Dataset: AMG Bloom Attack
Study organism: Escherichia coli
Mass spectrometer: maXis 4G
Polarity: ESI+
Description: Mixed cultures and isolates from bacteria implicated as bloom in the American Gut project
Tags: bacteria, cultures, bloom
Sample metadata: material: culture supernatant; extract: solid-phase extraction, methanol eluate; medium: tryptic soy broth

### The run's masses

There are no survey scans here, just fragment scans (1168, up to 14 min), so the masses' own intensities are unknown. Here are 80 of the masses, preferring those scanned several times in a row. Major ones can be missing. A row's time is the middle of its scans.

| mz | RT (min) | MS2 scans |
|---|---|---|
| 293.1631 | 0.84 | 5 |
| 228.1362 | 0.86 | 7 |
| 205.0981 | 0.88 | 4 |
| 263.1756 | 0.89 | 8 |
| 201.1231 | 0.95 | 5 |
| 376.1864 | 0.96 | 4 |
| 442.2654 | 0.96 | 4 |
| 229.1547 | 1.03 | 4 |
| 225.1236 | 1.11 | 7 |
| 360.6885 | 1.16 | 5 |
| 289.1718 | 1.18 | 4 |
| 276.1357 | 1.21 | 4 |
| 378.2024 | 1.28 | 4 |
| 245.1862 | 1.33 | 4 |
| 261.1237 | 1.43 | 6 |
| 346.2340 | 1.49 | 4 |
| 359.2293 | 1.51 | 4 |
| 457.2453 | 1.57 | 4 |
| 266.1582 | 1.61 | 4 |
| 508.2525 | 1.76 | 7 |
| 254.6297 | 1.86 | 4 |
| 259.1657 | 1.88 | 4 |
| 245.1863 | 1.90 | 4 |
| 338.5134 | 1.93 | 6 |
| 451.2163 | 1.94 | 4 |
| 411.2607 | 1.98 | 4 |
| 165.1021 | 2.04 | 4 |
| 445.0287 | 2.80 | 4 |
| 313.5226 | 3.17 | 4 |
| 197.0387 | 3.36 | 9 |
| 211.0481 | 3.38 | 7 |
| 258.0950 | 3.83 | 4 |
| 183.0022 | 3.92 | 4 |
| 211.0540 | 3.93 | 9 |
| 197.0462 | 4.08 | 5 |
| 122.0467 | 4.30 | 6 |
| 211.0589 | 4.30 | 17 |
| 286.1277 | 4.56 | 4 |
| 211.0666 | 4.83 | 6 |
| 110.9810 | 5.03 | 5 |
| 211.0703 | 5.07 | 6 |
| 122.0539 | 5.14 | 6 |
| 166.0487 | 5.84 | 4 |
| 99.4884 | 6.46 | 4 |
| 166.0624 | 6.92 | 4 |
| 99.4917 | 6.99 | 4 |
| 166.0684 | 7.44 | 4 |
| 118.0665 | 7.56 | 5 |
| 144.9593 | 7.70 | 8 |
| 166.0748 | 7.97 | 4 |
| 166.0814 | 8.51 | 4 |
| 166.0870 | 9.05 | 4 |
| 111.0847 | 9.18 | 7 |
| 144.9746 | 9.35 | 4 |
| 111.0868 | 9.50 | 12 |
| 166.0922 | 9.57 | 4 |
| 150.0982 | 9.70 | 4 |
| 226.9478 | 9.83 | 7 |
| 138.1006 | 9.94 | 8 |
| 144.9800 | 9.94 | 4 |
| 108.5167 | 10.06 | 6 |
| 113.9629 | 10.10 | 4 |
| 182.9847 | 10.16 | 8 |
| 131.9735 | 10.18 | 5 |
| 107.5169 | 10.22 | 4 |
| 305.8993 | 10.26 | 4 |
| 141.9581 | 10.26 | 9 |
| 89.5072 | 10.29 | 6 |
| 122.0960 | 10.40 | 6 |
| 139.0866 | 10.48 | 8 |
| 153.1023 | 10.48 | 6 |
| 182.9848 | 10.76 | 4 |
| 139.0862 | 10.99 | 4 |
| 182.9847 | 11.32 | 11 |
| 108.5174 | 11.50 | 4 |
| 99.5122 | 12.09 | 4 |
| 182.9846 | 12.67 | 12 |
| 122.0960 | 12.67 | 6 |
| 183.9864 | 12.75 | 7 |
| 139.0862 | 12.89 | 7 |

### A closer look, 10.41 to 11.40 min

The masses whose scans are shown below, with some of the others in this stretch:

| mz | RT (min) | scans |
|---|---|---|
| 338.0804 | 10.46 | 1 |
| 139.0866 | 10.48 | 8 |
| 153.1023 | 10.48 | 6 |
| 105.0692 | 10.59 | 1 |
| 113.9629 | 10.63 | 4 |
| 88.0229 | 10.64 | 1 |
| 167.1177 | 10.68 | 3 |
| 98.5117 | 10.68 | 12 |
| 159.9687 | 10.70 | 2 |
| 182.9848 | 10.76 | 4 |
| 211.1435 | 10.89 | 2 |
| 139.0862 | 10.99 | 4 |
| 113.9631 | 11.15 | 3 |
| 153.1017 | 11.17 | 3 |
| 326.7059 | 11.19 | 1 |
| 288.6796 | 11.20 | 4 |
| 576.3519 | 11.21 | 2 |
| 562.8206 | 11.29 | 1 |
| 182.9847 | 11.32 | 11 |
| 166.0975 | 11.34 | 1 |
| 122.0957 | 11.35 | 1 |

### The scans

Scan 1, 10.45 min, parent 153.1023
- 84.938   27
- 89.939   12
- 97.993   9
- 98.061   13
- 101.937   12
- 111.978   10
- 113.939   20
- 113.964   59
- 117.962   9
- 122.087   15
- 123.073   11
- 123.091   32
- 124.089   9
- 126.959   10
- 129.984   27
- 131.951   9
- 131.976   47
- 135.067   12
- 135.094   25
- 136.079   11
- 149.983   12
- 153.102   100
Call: Ion formula probably C8H13N2O+. Much of the strong signal is not assigned to this ion.

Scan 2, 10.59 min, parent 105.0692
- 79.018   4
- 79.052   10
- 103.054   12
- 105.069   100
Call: Composition C8H9+; not identified further. This scan alone may not settle the call.

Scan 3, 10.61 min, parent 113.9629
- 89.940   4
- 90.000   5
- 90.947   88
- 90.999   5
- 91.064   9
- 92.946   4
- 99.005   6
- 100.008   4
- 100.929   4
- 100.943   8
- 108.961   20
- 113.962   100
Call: Likely inorganic or metal-containing ion.

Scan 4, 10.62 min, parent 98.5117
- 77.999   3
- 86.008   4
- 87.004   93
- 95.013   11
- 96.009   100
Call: No confident formula. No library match.

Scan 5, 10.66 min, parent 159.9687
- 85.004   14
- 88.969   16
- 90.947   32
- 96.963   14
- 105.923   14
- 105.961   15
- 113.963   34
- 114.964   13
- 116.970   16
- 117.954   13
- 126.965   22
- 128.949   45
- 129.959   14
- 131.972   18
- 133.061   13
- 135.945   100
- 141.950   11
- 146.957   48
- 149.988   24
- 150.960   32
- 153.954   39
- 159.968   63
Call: Likely inorganic or metal-containing ion. This scan alone may not settle the call.

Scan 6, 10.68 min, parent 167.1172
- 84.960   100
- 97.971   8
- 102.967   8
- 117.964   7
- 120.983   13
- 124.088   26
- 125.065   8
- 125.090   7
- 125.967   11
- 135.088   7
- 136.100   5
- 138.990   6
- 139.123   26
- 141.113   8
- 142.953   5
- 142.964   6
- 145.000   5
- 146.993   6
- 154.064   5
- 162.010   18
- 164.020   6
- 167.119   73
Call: Neutral losses: CO to 139.123. Fragments with one fitting formula: 139.123 C8H15N2+. No confident formula. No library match.

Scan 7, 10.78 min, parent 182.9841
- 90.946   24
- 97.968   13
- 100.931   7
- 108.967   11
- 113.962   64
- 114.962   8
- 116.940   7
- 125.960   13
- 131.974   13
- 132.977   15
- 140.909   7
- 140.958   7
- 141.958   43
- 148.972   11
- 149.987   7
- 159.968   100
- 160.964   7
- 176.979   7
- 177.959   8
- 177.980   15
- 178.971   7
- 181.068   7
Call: Likely inorganic or metal-containing ion.

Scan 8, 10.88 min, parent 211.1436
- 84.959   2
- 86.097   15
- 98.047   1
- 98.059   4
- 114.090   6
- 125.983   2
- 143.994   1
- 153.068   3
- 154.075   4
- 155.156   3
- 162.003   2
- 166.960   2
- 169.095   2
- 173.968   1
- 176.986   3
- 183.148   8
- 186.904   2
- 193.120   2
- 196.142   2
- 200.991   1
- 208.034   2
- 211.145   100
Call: Tentatively Cyclo(proline-leucine), CC(C)CC1NC(=O)C2CCCN2C1=O or a related isomer (C11H18N2O2, [M+H]+). Class: Carboxylic acids and derivatives.
Assigned peaks:
- 86.097: C5H12N+
- 98.059: C5H8NO+
- 114.090: C6H12NO+
- 169.095: C8H13N2O2+
- 183.148: C10H19N2O+
- 211.145: precursor

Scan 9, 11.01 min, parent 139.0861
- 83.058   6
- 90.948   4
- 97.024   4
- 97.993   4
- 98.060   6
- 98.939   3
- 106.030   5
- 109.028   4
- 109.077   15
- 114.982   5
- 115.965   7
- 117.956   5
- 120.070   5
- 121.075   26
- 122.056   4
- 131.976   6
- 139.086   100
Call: Ion C7H11N2O+, likely [M+H]+ of C7H10N2O; structure open.

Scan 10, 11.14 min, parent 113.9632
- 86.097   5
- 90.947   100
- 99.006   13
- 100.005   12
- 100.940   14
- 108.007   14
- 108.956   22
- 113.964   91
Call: Likely inorganic or metal-containing ion.

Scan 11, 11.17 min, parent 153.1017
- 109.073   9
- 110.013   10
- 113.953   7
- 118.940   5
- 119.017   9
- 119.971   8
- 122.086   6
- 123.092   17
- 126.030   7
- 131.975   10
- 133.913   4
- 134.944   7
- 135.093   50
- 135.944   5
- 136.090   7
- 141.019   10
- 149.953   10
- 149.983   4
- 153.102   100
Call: Composition C8H13N2O+; not identified further. This scan alone may not settle the call.

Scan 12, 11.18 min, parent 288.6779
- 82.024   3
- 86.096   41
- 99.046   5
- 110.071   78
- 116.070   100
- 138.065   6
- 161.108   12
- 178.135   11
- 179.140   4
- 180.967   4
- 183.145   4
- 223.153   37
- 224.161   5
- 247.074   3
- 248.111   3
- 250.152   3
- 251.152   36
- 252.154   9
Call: Fragments with one fitting formula: 86.096 C5H12N+. Often a marker: 86.096 (leucine or isoleucine immonium); isomers are possible. No confident formula. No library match.

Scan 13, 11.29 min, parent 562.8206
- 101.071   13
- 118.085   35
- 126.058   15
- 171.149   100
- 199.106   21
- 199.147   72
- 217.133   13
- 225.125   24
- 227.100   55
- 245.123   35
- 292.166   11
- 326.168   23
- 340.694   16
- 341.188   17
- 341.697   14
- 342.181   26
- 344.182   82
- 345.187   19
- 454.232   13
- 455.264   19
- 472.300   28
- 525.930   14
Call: Fragments with one fitting formula: 118.085 C5H12NO2+, 101.071 C4H9N2O+. No confident formula. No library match.

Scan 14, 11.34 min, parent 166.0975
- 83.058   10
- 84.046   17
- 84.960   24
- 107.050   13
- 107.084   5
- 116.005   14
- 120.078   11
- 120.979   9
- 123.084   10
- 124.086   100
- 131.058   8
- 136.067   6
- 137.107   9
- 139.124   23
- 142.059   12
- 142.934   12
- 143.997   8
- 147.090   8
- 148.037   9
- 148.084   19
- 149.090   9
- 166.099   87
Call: Neutral losses: C2H2O to 124.086. Fragments with one fitting formula: 84.046 C4H6NO+. Often a marker: 84.046 (glutamate or glutamine fragment); isomers are possible. Formula candidates: C8H12N3O+, score 0.23. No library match.

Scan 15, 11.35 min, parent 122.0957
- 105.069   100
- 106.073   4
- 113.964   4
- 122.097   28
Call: Composition C8H12N+; not identified further. Class: Benzene and substituted derivatives. This scan alone may not settle the call.
Assigned peaks:
- 105.069: C8H9+
- 122.097: precursor

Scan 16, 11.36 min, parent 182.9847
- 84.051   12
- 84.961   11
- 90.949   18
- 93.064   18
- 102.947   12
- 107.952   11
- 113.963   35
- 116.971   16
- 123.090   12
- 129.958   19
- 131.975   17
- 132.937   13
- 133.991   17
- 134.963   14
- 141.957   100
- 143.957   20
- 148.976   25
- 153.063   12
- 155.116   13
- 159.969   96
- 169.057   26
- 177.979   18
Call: Likely inorganic or metal-containing ion. This scan alone may not settle the call.

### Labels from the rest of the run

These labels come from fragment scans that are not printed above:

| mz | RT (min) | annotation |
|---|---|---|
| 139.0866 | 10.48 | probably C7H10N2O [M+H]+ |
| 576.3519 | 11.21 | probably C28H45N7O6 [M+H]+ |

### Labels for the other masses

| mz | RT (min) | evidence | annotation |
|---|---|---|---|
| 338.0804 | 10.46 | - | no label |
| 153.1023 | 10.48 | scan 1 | tentatively C8H13N2O+ (the spectrum may be mixed) |
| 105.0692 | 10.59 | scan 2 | probably C8H9+ |
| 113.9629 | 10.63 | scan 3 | probably an inorganic or metal-containing ion |
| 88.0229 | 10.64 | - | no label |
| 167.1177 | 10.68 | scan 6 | no label |
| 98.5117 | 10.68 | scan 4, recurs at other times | no label (perhaps background, or a peak's tail) |
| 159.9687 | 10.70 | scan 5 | probably an inorganic or metal-containing ion |
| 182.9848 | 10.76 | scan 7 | probably an inorganic or metal-containing ion |
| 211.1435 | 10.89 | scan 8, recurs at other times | tentatively Cyclo(proline-leucine) or an isomer, C11H18N2O2 [M+H]+ (perhaps background, or a peak's tail) |
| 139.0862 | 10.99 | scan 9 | probably C7H10N2O [M+H]+ |
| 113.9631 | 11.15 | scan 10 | probably an inorganic or metal-containing ion |
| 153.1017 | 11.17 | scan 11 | probably C8H13N2O+ |
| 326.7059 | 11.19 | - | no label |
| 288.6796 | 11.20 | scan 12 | no label |
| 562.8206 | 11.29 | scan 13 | no label |
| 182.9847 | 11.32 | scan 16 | probably an inorganic or metal-containing ion |
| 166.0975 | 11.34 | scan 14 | no label |
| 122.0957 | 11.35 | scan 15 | probably C8H12N+ |